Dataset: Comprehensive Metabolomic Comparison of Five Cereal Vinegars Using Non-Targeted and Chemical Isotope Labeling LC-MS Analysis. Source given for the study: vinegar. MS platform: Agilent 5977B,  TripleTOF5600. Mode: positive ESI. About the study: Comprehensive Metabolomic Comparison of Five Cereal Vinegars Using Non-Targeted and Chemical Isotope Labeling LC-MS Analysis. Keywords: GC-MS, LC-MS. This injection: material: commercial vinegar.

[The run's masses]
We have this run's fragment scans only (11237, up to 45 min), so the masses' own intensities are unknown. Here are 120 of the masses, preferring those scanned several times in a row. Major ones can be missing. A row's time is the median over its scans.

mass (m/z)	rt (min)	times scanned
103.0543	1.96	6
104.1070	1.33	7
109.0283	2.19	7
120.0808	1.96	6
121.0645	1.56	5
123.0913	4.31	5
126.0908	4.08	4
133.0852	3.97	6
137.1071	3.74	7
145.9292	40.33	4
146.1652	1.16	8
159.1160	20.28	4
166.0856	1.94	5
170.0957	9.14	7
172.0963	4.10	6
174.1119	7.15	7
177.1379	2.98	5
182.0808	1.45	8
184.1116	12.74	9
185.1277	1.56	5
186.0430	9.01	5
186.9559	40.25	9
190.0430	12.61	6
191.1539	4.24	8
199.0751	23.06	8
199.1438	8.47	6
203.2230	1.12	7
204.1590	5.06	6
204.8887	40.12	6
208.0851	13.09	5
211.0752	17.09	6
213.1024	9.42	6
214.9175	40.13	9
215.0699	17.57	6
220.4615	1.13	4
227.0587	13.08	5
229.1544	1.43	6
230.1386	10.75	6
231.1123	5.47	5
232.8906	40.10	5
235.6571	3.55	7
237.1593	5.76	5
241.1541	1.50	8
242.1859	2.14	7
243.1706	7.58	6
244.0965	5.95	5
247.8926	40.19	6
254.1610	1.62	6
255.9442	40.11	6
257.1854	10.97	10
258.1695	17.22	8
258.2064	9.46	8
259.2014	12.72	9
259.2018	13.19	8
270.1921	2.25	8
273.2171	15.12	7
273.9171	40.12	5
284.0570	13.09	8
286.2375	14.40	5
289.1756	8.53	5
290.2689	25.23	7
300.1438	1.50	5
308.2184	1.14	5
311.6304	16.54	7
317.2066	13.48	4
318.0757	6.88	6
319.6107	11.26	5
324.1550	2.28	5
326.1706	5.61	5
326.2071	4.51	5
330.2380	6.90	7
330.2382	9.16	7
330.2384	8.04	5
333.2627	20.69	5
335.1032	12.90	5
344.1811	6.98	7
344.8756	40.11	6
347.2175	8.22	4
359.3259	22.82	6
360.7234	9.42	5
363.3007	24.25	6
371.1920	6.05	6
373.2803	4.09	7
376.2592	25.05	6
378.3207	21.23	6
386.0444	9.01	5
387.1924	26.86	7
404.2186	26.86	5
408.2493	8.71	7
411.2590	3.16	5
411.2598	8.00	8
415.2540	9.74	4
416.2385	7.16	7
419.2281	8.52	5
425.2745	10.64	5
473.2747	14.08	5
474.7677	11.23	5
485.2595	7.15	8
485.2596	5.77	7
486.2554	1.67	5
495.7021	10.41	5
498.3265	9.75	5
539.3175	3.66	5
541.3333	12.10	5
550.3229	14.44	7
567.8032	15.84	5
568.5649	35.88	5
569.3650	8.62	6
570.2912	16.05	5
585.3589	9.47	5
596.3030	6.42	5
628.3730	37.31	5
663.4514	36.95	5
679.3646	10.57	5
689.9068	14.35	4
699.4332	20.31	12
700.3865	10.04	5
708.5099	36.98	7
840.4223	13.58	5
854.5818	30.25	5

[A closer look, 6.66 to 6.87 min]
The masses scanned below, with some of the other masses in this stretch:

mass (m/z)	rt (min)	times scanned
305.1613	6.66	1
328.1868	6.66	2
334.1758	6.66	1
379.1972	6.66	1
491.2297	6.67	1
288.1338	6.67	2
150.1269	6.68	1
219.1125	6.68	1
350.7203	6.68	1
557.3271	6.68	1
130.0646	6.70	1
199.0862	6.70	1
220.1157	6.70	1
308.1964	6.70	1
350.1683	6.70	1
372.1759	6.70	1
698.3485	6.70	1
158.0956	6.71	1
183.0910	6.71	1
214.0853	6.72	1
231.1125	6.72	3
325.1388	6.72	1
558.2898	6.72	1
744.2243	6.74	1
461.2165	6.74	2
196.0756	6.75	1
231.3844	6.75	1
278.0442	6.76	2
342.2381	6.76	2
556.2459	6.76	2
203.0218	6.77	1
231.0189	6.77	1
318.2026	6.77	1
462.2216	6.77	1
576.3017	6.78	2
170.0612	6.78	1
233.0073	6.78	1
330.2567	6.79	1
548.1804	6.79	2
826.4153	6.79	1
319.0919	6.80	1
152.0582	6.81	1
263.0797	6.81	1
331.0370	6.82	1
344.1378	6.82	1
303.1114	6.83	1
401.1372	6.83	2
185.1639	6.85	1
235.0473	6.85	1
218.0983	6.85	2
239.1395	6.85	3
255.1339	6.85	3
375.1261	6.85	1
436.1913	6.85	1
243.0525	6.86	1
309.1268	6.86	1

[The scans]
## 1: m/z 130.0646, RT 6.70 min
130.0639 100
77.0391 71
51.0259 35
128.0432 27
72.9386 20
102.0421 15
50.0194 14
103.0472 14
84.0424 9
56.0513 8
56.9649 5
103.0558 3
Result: Ion formula probably C9H8N+. Possibly formed in the source.

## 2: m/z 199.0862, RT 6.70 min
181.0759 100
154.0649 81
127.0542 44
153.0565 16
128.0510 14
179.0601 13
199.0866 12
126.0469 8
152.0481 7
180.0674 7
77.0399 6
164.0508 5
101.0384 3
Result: Fragments: 181.0759 C12H9N2+, 154.0649 C11H8N+, 127.0542 C10H7+. Composition C12H11N2O+; not identified further.

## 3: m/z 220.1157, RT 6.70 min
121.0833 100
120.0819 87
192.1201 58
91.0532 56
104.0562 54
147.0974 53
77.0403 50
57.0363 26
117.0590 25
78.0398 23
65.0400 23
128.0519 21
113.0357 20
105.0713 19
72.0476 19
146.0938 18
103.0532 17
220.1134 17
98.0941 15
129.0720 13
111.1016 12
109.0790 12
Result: Composition C12H15N2O2+; not identified further. The selected precursor is its M+1 isotope peak.

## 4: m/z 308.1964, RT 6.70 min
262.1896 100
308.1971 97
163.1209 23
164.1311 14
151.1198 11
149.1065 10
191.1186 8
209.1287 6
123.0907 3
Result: Peaks explained: 209.1287 C11H17N2O2+, 191.1186 C11H15N2O+, 149.1065 C9H13N2+. Composition C16H26N3O3+; not identified further.

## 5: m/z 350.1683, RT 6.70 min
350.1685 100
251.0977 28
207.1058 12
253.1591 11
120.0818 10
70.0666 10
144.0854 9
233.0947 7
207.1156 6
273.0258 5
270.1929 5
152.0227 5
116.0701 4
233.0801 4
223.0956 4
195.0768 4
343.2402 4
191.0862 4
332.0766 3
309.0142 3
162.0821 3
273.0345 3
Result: Composition C15H25N3NaO5+; not identified further. Another ion of the same compound would help confirm this.

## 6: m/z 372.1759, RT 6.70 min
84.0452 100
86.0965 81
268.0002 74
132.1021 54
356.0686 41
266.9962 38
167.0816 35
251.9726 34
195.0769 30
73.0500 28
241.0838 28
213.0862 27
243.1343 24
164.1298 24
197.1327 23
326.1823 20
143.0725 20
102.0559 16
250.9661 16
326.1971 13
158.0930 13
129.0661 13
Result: Peaks explained: 241.0838 C10H13N2O5+, 195.0769 C9H11N2O3+, 167.0816 C8H11N2O2+, 132.1021 C6H14NO2+, 86.0965 C5H12N+, 84.0452 C4H6NO+. Composition C16H26N3O7+; not identified further.

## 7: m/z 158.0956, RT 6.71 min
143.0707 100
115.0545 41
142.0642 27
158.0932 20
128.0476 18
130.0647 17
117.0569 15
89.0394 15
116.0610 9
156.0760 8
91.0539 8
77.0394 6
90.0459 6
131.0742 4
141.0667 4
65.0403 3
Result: Mass differences fit C2H4 to 130.0647. Composition C11H12N+; not identified further. Possibly formed in the source.

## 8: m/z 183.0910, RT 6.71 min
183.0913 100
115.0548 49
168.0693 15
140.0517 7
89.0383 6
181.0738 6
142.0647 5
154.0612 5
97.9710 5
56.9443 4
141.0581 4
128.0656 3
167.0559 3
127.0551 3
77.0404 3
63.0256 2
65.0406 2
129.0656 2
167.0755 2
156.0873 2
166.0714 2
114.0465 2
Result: Formula candidates: C12H11N2+ 0.90. The first would be C12H10N2 as [M+H]+. Under C12H11N2+: assigned product ions: 142.0647 C10H8N+, 115.0548 C9H7+, 89.0383 C7H5+. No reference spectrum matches.

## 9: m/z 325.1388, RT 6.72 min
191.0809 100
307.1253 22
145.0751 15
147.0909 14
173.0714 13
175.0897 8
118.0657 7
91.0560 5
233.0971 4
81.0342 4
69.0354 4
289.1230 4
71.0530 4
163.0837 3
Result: Mass differences fit C6H12O6 to 145.0751. Fragments: 191.0809 C10H11N2O2+, 173.0714 C10H9N2O+, 147.0909 C9H11N2+. [M+H]+ of C15H20N2O6, probably Quinoxalinedione + 2Methyl +, Cc1cc2[nH]c(=O)c(=O)n(CC(O)C(O)C(O)CO)c2cc1C.
Chance of each structure for C15H20N2O6 [M+H]+:
Quinoxalinedione + 2Methyl +, Cc1cc2[nH]c(=O)c(=O)n(CC(O)C(O)C(O)CO)c2cc1C, p=76%
Cc1cc2[nH]c(=O)c(=O)[nH]c2c(CC(O)C(O)C(O)CO)c1C, p=5%
something else, p=19%

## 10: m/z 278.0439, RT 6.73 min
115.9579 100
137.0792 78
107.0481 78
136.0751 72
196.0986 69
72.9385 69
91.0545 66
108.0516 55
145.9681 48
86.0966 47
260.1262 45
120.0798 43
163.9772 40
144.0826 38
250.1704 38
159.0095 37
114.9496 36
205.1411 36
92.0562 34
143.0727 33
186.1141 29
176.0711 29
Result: Low-mass fragments fit 91.0545 C7H7+, 86.0966 C5H12N+. Possible markers: 91.0545 (benzyl or tropylium), 86.0966 (leucine or isoleucine immonium). Formula: undetermined. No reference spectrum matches.

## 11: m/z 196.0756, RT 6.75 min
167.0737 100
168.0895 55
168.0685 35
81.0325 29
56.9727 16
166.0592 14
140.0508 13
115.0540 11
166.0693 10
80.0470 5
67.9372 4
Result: Fragment formulas: 140.0508 C10H6N+, 115.0540 C9H7+. C13H10NO+; most likely C13H9NO as [M+H]+. No structure assigned.

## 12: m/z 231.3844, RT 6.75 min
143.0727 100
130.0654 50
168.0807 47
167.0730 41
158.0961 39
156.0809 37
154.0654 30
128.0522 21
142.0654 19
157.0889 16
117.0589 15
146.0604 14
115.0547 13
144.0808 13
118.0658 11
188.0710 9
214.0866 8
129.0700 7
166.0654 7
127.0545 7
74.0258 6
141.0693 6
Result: Formula: undetermined. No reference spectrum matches.

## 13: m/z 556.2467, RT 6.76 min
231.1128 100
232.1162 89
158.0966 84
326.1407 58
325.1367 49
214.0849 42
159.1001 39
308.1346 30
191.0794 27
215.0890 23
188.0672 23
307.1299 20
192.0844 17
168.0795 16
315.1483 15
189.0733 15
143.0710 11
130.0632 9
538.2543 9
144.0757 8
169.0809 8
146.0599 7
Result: Low-mass fragments fit 158.0966 C11H12N+, 143.0710 C7H11O3+. Formula: undetermined. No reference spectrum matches.

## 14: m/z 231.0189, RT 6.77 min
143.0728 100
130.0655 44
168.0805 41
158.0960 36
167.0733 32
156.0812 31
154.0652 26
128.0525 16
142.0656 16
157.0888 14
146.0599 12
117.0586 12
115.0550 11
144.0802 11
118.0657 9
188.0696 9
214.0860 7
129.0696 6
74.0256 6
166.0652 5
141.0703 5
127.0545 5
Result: Formula: undetermined. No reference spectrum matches.

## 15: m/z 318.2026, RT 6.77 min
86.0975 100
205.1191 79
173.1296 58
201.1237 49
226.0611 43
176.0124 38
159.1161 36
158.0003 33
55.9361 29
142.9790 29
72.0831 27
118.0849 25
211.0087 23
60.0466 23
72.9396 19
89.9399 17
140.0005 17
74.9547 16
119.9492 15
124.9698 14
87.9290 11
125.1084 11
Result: Ion formula probably C14H28N3O5+. A better scan would help confirm this.

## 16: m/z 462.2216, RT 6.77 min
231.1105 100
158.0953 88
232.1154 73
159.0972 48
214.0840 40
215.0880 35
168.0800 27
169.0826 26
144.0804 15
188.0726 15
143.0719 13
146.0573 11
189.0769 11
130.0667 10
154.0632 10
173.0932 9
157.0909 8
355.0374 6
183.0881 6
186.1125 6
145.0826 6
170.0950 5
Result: Ion formula probably C26H29N4O4+. The selected precursor is its M+1 isotope peak.

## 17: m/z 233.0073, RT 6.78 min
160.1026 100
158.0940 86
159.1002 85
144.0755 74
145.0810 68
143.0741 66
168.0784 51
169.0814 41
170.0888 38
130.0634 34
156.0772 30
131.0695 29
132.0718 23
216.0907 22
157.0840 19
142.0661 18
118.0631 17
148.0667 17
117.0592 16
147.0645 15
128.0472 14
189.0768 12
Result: Formula: undetermined. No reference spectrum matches.

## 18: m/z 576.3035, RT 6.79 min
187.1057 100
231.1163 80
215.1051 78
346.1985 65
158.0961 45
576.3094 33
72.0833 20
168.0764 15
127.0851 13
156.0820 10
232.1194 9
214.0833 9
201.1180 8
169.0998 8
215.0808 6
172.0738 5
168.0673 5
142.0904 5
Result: Low-mass fragments fit 158.0961 C11H12N+, 156.0820 C11H10N+. Formula: undetermined. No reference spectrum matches.

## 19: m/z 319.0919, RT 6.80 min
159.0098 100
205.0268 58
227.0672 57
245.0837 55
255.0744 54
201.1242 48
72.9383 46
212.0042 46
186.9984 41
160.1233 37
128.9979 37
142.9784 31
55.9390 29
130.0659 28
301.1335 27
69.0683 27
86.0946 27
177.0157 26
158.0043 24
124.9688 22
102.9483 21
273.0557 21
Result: Low-mass fragments fit 130.0659 C9H8N+. Possible markers: 130.0659 (indole methylene). Formula: undetermined. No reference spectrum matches.

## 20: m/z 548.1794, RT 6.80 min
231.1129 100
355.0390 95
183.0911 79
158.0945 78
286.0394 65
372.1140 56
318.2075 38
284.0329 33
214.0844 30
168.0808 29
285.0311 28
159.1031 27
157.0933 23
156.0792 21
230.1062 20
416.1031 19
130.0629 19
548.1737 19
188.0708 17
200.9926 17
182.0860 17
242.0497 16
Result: Formula: undetermined. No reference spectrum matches.

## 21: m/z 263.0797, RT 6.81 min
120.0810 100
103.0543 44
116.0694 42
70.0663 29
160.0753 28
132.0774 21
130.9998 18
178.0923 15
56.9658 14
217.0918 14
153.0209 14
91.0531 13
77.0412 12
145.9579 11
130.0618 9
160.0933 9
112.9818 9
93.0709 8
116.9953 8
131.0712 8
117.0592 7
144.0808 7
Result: Low-mass fragments fit 131.0712 C6H11O3+, 120.0810 C8H10N+, 103.0543 C8H7+, 93.0709 C7H9+, 70.0663 C4H8N+. Possible markers: 120.0810 (phenylalanine immonium), 70.0663 (proline immonium). Formula candidates: C8H15N4O4S+ 0.25. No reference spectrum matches.

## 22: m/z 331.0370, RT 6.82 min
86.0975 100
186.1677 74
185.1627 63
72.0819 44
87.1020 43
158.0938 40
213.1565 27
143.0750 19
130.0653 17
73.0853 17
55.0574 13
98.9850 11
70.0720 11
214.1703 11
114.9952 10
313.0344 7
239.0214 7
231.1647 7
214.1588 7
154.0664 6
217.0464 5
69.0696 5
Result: Low-mass fragments fit 130.0653 C9H8N+, 86.0975 C5H12N+, 72.0819 C4H10N+. Possible markers: 130.0653 (indole methylene), 86.0975 (leucine or isoleucine immonium). Formula: undetermined. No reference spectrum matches.

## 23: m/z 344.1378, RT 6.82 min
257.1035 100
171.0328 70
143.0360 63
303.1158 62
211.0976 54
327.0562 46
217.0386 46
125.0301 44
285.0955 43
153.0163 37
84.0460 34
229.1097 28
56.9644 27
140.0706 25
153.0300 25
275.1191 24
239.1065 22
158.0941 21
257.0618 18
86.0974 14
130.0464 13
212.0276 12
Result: Low-mass fragments fit 86.0974 C5H12N+. Formula: undetermined. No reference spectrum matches.

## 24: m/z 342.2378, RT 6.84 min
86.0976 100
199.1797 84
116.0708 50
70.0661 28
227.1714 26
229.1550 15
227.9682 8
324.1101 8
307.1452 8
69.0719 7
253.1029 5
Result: Assigned product ions: 199.1797 C11H23N2O+, 116.0708 C5H10NO2+, 86.0976 C5H12N+, 70.0661 C4H8N+. Tentatively Ile-Ile-Pro, CCC(C)C(N)C(=O)NC(C(=O)N1CCCC1C(=O)O)C(C)CC or a related isomer (C17H31N3O4, [M+H]+). Class: Carboxylic acids and derivatives.
Chance of each structure for C17H31N3O4 [M+H]+:
Ile-Ile-Pro, CCC(C)C(N)C(=O)NC(C(=O)N1CCCC1C(=O)O)C(C)CC, p=13%
Ile-Leu-Pro, CCC(C)C(N)C(=O)NC(CC(C)C)C(=O)N1CCCC1C(=O)O, p=8%
Leu-Ile-Pro, CCC(C)C(NC(=O)C(N)CC(C)C)C(=O)N1CCCC1C(=O)O, p=5%
Leu-Leu-Pro, CC(C)CC(N)C(=O)NC(CC(C)C)C(=O)N1CCCC1C(=O)O, p=5%
something else, p=69%

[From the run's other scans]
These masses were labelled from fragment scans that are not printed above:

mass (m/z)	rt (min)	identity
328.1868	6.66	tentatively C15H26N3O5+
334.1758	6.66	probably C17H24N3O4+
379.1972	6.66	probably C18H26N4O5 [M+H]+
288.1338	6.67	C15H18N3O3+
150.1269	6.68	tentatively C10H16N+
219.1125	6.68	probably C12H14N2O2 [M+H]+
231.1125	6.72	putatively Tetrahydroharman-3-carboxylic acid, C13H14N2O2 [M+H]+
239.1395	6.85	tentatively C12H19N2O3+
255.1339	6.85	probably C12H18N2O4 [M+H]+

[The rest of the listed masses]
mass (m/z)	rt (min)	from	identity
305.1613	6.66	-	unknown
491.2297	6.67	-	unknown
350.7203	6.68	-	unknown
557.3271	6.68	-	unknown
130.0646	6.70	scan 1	tentatively C9H8N+
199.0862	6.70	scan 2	C12H11N2O+
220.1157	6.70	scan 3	perhaps an isotope peak of C12H15N2O2+
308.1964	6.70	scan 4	probably C16H26N3O3+
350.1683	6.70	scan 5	probably C15H25N3NaO5+
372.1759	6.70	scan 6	C16H26N3O7+
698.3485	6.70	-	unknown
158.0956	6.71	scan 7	probably C11H12N+
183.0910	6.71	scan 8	unknown
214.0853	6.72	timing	probably [M+H-NH3]+ of the molecule that gives 231.1125 (putatively Tetrahydroharman-3-carboxylic acid)
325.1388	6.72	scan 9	likely Quinoxalinedione + 2Methyl +, C15H20N2O6 [M+H]+
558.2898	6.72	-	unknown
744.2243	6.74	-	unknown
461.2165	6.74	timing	probably [2M+H]+ of the molecule that gives 231.1125 (putatively Tetrahydroharman-3-carboxylic acid)
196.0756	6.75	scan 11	probably C13H9NO [M+H]+
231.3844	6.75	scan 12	unknown
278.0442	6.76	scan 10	unknown
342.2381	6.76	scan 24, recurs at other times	tentatively Ile-Ile-Pro or an isomer, C17H31N3O4 [M+H]+ (perhaps background, or a peak's tail)
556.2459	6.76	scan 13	unknown
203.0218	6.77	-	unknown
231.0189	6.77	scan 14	unknown
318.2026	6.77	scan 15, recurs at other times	tentatively C14H28N3O5+ (perhaps background, or a peak's tail)
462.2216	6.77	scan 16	perhaps an isotope peak of C26H29N4O4+
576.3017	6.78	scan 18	unknown
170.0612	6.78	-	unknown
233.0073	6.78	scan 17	unknown
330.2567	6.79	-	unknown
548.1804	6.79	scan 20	unknown
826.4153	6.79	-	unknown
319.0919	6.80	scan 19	unknown
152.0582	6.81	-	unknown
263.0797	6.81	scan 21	unknown
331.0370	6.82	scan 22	unknown
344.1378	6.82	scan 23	unknown
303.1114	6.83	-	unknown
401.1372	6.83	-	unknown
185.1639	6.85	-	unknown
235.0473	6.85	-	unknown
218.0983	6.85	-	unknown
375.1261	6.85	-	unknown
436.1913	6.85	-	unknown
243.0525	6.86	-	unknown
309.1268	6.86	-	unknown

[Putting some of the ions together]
- At 6.72 min, 3 masses probably come from one molecule, putatively Tetrahydroharman-3-carboxylic acid (C13H14N2O2): 231.1125 [M+H]+, 461.2165 [2M+H]+ and 214.0853 [M+H-NH3]+.